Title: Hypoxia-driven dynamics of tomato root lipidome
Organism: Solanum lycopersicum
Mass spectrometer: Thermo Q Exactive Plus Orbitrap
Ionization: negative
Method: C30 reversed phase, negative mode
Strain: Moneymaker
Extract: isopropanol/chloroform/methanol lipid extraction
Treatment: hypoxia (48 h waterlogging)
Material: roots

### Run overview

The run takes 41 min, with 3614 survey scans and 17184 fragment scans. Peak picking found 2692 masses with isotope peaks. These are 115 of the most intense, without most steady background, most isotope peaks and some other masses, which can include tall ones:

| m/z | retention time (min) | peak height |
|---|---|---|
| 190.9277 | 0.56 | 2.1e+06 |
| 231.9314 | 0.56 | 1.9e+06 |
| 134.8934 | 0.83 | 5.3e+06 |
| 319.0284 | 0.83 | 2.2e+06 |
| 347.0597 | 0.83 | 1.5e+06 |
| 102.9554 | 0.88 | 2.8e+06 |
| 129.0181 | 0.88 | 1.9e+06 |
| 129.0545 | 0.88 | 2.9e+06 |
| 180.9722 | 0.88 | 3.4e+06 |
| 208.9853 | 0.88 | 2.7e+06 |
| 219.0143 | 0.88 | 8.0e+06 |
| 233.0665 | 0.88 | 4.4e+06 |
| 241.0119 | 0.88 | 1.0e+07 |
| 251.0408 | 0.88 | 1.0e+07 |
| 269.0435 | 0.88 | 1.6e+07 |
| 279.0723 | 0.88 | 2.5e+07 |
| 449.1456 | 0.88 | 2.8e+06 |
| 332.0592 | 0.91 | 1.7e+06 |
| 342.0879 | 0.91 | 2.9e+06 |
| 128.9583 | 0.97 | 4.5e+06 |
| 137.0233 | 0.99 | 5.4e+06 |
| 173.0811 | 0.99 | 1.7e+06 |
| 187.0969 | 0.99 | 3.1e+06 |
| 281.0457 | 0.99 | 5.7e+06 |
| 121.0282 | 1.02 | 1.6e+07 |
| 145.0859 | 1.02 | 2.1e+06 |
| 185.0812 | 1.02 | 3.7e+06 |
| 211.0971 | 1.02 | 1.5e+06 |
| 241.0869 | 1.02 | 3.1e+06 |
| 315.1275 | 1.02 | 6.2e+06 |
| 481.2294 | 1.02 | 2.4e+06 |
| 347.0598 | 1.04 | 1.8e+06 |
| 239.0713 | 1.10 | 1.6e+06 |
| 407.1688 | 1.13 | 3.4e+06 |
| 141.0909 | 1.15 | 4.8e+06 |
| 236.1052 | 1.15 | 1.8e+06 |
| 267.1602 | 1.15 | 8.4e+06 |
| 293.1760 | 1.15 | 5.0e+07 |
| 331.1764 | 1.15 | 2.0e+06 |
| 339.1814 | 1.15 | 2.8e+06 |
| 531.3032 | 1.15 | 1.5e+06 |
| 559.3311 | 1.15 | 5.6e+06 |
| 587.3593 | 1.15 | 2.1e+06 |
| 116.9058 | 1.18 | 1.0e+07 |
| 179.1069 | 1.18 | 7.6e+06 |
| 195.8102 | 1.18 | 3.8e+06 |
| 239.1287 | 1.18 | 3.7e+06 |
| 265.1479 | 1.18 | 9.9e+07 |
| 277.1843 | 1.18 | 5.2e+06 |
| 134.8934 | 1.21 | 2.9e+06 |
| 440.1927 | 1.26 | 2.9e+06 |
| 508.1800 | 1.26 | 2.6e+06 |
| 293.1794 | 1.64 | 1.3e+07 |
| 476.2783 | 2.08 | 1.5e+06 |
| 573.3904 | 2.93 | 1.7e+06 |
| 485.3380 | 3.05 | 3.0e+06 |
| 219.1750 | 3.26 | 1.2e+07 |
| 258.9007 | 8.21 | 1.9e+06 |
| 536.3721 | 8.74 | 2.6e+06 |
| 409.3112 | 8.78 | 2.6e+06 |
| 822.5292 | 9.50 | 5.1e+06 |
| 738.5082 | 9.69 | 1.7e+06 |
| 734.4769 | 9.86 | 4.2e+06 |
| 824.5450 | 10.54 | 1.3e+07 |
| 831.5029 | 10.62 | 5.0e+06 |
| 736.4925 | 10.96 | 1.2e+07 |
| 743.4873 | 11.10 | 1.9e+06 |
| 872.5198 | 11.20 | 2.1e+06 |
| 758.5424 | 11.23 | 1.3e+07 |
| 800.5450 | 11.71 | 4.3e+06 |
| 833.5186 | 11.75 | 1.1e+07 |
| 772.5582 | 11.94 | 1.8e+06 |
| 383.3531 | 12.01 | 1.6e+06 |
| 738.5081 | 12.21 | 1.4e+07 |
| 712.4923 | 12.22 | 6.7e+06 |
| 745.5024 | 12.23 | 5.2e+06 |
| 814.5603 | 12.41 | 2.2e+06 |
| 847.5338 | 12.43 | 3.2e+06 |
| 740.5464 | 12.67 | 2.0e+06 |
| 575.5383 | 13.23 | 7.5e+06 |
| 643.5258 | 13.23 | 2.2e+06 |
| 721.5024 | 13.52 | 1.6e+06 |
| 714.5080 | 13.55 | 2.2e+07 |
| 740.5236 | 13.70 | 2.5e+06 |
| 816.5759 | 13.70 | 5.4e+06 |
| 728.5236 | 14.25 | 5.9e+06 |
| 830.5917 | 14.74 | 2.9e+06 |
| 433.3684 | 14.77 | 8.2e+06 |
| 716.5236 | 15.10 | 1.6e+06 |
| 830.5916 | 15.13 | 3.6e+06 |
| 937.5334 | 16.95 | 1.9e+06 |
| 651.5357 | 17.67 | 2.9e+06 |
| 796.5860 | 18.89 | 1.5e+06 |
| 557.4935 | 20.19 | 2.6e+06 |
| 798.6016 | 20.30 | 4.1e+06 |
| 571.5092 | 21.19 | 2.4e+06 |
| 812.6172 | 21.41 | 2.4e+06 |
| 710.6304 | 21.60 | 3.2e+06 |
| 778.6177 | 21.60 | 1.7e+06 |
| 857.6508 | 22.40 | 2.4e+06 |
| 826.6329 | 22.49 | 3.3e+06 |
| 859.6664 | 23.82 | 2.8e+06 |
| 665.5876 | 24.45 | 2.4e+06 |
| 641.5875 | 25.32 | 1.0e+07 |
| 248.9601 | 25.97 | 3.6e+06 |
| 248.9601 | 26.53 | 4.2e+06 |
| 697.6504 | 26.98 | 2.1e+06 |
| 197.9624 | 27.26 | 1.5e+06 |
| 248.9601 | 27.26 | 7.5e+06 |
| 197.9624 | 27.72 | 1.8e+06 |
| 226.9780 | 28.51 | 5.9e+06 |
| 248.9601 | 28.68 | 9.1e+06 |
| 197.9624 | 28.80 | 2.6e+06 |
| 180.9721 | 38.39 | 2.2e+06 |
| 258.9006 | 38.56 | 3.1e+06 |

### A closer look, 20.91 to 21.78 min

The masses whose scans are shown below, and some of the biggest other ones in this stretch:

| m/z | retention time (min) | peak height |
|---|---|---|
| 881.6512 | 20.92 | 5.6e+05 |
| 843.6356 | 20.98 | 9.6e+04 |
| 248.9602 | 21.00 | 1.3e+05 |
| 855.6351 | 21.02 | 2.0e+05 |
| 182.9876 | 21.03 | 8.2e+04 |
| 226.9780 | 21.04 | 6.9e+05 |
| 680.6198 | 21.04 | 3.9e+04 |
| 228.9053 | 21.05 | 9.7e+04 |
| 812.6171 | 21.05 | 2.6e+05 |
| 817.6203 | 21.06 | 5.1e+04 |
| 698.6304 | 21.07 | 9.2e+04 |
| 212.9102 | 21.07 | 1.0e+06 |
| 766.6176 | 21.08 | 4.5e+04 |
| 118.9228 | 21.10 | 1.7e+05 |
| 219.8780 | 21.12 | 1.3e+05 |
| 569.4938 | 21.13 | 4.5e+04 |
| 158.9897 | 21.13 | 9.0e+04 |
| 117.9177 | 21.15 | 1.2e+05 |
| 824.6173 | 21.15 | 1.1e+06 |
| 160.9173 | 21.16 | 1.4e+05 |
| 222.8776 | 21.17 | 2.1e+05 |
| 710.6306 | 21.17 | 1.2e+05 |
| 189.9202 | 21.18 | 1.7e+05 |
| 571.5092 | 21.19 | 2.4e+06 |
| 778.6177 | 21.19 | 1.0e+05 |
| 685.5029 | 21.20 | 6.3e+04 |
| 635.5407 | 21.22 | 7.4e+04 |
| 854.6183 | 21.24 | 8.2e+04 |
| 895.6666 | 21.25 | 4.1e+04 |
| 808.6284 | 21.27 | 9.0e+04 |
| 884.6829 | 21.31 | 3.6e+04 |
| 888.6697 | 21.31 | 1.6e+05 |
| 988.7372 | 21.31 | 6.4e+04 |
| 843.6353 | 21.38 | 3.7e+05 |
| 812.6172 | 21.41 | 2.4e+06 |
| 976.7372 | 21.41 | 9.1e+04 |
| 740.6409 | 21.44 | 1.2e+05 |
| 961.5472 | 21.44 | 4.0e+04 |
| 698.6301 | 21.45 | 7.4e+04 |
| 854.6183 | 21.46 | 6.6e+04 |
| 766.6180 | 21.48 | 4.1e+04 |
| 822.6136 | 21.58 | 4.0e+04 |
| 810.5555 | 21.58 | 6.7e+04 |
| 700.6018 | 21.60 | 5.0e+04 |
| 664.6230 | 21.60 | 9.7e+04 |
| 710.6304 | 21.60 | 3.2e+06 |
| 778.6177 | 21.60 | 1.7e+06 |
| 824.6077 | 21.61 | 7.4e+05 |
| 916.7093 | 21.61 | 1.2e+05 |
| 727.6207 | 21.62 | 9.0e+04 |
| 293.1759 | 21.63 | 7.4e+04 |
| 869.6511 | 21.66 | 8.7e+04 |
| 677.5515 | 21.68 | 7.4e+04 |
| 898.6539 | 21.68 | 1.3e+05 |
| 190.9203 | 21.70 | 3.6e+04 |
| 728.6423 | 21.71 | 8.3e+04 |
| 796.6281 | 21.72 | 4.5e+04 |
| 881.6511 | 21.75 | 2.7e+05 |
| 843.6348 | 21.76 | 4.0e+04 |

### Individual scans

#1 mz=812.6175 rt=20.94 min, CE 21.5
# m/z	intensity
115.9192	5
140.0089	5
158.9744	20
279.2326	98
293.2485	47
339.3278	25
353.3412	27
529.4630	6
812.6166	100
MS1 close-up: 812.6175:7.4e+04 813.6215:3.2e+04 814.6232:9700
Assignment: Likely formula C46H88NO8P ([M-H]-, ion C46H87NO8P-). Likely class: Glycerophospholipids.
Peak assignments: m/z 279.2326 C18H31O2-; m/z 293.2485 C19H33O2-; m/z 353.3412 C23H45O2-; m/z 529.4630 C35H61O3-; m/z 812.6166 C46H87NO8P- precursor

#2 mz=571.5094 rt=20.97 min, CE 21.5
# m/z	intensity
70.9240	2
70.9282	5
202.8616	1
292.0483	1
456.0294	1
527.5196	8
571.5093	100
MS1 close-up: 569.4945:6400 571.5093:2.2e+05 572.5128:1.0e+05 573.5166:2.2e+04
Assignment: Likely inorganic or metal-containing ion. A better scan would help confirm this.

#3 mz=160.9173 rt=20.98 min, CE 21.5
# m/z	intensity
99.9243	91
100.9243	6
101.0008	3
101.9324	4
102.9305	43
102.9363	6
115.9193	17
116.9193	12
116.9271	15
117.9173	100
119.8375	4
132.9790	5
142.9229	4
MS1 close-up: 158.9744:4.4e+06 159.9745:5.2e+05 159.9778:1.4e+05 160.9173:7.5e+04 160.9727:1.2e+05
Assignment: Likely inorganic or metal-containing ion. The spectrum may be mixed.

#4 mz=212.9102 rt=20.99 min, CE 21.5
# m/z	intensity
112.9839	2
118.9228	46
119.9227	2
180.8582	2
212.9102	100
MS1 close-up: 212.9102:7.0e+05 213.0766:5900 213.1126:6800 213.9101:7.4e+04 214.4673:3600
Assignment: Likely inorganic or metal-containing ion.

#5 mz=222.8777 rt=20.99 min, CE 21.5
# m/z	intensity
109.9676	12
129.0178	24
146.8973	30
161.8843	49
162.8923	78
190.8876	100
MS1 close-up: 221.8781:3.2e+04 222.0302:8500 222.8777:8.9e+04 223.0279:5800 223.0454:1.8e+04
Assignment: Likely inorganic or metal-containing ion.

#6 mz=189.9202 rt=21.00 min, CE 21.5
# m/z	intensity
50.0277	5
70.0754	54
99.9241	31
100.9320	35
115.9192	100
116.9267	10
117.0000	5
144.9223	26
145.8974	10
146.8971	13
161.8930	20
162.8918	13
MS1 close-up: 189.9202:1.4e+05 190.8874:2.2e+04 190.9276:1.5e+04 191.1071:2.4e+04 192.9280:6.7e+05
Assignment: Likely inorganic or metal-containing ion.

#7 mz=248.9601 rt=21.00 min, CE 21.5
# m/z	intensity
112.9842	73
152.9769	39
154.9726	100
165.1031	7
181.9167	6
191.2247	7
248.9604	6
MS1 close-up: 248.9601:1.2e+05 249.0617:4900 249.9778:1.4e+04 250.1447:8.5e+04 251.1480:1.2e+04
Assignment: Likely inorganic or metal-containing ion.

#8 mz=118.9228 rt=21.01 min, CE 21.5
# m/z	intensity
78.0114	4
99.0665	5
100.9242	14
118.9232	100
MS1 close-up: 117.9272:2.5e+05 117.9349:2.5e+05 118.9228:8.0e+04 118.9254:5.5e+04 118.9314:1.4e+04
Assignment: Likely inorganic or metal-containing ion. A better scan would help confirm this. The spectrum may be mixed.

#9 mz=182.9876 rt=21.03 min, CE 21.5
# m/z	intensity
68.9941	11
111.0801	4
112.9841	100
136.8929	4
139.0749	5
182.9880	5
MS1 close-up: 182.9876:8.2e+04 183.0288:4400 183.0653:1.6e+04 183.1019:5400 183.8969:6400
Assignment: Likely inorganic or metal-containing ion.

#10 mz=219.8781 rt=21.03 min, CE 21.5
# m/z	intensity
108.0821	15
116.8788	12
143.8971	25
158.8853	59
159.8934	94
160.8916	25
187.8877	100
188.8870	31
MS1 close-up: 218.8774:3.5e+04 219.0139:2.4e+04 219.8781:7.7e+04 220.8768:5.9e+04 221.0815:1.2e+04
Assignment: Likely inorganic or metal-containing ion.

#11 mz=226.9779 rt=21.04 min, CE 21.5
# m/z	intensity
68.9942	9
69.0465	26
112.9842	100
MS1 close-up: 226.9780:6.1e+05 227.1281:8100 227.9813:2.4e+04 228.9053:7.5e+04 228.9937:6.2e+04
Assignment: Likely inorganic or metal-containing ion. A better scan would help confirm this.

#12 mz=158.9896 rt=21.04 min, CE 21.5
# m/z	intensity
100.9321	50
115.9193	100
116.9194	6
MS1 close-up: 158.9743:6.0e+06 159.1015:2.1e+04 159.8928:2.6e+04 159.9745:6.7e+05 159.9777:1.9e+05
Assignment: Likely inorganic or metal-containing ion. The spectrum may be mixed.

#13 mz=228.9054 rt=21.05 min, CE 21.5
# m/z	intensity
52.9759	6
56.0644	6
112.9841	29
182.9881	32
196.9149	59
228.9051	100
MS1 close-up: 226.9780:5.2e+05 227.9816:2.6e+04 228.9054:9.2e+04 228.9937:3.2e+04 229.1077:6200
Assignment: Likely inorganic or metal-containing ion.

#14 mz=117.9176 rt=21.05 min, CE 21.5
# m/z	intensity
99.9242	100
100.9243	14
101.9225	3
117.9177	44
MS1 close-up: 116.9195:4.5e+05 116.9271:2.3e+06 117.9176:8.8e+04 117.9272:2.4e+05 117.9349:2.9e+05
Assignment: Likely inorganic or metal-containing ion. A better scan would help confirm this. The spectrum may be mixed.

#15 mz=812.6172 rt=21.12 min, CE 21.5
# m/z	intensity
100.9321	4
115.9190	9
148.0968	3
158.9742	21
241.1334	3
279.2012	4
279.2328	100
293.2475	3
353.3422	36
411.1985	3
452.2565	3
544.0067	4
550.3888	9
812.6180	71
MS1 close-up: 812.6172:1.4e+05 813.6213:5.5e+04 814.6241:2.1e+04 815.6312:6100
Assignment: Ion formula C46H87NO8P-; adduct and structure open. Likely class: Glycerophospholipids.
Peak assignments: m/z 279.2328 C18H31O2-; m/z 353.3422 C23H45O2-; m/z 550.3888 C28H57NO7P-; m/z 812.6180 C46H87NO8P- precursor

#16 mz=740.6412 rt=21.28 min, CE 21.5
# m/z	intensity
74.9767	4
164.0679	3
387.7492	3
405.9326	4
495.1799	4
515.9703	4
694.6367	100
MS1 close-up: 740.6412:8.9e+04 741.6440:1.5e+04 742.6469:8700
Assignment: Ion formula C44H86NO7-; adduct and structure open. Likely class: Sphingolipids.
Peak assignments: m/z 694.6367 C43H84NO5- loss of CH2O2

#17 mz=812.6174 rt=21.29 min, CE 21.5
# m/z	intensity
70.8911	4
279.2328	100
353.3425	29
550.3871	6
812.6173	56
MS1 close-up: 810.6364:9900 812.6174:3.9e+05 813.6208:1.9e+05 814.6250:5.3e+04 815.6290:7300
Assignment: Level 3: PE 18:2_23:0 | C46H88NO8P | [M-H]-.
Peak assignments: m/z 279.2328 C18H31O2-; m/z 353.3425 C23H45O2-; m/z 550.3871 C28H57NO7P-; m/z 812.6173 C46H87NO8P- precursor

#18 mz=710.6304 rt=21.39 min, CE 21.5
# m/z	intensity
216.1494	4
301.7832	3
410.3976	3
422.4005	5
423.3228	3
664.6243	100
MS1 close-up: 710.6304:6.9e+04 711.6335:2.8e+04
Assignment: Ion formula C43H84NO6-; adduct and structure open. Likely class: Sphingolipids.
Peak assignments: m/z 422.4005 C27H52NO2-; m/z 664.6243 C42H82NO4- loss of CH2O2

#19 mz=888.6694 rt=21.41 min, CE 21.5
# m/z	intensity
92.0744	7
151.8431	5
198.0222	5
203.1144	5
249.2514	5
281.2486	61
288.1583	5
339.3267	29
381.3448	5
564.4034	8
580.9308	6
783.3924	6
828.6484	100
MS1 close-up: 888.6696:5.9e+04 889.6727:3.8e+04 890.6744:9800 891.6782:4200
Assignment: phosphatidylcholine; PC 18:1_22:0; C48H94NO8P; [M+HCOO]-.
Peak assignments: m/z 281.2486 C18H33O2-; m/z 288.1583 C10H27NO6P-; m/z 339.3267 C22H43O2-; m/z 564.4034 C29H59NO7P-; m/z 828.6484 C47H91NO8P- loss of C2H4O2

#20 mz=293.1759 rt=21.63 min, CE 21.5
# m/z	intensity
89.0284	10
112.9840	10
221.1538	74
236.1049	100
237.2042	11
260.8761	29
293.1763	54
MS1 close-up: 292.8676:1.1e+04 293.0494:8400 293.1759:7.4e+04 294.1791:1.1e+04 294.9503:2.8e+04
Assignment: Likely formula C17H26O4 ([M-H]-, ion C17H25O4-).
Peak assignments: m/z 221.1538 C14H21O2- loss of C3H4O2; m/z 236.1049 C13H16O4-•; m/z 293.1763 C17H25O4- precursor
Structure candidates for C17H26O4 [M-H]-, most likely first: CC(C)(C)C1=CC(O)(CCC(=O)O)C=C(C(C)(C)C)C1=O 0.36; CCOC(=O)C1=CC(O)(C(C)(C)C)C(=O)C(C(C)(C)C)=C1 0.04; (3,5-ditert-butyl-4-hydroxyphenyl) 3-hydroxypropanoate, CC(C)(C)c1cc(OC(=O)CCO)cc(C(C)(C)C)c1O 0.04; something else 0.56

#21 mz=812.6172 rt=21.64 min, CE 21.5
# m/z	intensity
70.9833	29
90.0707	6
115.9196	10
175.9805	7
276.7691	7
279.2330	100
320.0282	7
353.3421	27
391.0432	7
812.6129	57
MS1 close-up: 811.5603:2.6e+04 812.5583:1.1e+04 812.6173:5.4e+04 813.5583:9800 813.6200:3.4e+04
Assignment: Likely formula C46H88NO8P ([M-H]-, ion C46H87NO8P-). Likely class: Glycerophospholipids.
Peak assignments: m/z 279.2330 C18H31O2-; m/z 353.3421 C23H45O2-; m/z 812.6129 C46H87NO8P- precursor

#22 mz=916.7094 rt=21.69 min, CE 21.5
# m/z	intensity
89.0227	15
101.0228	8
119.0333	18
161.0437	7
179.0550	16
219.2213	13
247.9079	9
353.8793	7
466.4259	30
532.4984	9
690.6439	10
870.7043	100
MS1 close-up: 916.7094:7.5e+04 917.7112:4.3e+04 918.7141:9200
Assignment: Ion formula C51H98NO12-; adduct and structure open. Likely class: Sphingolipids.
Peak assignments: m/z 179.0550 C6H11O6-; m/z 466.4259 C29H56NO3-; m/z 870.7043 C50H96NO10- loss of CH2O2

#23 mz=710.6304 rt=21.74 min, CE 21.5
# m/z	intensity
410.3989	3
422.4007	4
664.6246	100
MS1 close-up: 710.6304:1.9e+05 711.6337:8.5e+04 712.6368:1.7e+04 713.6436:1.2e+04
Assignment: Ion formula C43H84NO6-; adduct and structure open. Likely class: Sphingolipids.
Peak assignments: m/z 664.6246 C42H82NO4- loss of CH2O2

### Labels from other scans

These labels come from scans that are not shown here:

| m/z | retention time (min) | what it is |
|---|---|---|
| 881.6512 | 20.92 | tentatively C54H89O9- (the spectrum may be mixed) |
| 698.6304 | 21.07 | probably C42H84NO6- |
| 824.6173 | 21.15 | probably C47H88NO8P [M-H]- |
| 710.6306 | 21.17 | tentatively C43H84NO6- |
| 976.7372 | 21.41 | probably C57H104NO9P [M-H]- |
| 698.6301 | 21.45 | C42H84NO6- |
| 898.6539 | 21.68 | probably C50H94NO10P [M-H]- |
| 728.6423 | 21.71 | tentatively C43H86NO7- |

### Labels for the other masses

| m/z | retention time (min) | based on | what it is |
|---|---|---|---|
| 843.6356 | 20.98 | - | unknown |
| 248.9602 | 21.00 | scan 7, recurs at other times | probably an inorganic or metal-containing ion (perhaps background, or a peak's tail) |
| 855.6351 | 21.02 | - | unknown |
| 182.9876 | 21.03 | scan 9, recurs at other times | probably an inorganic or metal-containing ion (perhaps background, or a peak's tail) |
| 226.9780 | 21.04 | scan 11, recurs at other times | probably an inorganic or metal-containing ion (perhaps background, or a peak's tail) |
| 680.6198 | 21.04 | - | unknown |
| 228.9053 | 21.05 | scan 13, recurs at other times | probably an inorganic or metal-containing ion (perhaps background, or a peak's tail) |
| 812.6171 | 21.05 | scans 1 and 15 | probably C46H88NO8P [M-H]- |
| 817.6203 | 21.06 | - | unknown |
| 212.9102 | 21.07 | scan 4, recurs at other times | probably an inorganic or metal-containing ion (perhaps background, or a peak's tail) |
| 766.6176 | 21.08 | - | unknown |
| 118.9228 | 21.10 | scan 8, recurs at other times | probably an inorganic or metal-containing ion (perhaps background, or a peak's tail) |
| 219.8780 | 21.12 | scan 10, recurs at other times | probably an inorganic or metal-containing ion (perhaps background, or a peak's tail) |
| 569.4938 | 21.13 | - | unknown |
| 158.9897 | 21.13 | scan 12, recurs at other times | probably an inorganic or metal-containing ion (perhaps background, or a peak's tail) |
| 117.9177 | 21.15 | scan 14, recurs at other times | probably an inorganic or metal-containing ion (perhaps background, or a peak's tail) |
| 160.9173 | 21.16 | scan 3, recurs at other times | probably an inorganic or metal-containing ion (perhaps background, or a peak's tail) |
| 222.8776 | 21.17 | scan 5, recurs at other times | probably an inorganic or metal-containing ion (perhaps background, or a peak's tail) |
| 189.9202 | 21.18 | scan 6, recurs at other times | probably an inorganic or metal-containing ion (perhaps background, or a peak's tail) |
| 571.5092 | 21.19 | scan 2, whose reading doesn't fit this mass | unknown |
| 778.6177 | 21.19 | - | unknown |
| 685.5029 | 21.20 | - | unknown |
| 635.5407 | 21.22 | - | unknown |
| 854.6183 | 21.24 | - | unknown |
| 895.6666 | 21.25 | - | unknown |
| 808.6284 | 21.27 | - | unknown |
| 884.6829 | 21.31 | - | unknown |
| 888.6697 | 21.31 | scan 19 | PC 18:1_22:0, C48H94NO8P [M+HCOO]- |
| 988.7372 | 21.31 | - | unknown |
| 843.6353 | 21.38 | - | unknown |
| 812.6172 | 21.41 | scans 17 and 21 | PE 18:2_23:0, C46H88NO8P [M-H]- |
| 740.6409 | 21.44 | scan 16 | C44H86NO7- |
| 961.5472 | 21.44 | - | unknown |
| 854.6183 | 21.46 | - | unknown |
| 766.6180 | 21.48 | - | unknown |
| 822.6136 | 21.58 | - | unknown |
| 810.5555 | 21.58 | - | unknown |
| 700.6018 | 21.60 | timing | probably [M+Cl]- of the molecule that gives 710.6304 (C42H83NO4) |
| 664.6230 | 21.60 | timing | probably [M-H]- of the molecule that gives 710.6304 (C42H83NO4) |
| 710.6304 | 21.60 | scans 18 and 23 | C43H84NO6-, which with 664.6230, 700.6018, 727.6207 and 778.6177 fits [M+HCOO]- of C42H83NO4 |
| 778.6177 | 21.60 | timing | probably [M+HCOO+HCOONa]- of the molecule that gives 710.6304 (C42H83NO4) |
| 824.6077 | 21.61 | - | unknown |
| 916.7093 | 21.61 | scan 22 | C51H98NO12- |
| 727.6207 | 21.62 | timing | probably [M+NO3]- of the molecule that gives 710.6304 (C42H83NO4) |
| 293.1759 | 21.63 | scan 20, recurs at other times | probably C17H26O4 [M-H]- (perhaps background, or a peak's tail) |
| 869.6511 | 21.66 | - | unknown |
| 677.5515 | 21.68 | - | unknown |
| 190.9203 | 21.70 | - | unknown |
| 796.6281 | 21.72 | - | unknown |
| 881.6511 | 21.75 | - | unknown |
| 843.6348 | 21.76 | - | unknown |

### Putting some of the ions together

- At 21.60 min, 5 masses probably come from one molecule, C42H83NO4: 710.6304 [M+HCOO]-, 664.6230 [M-H]-, 700.6018 [M+Cl]-, 727.6207 [M+NO3]- and 778.6177 [M+HCOO+HCOONa]-.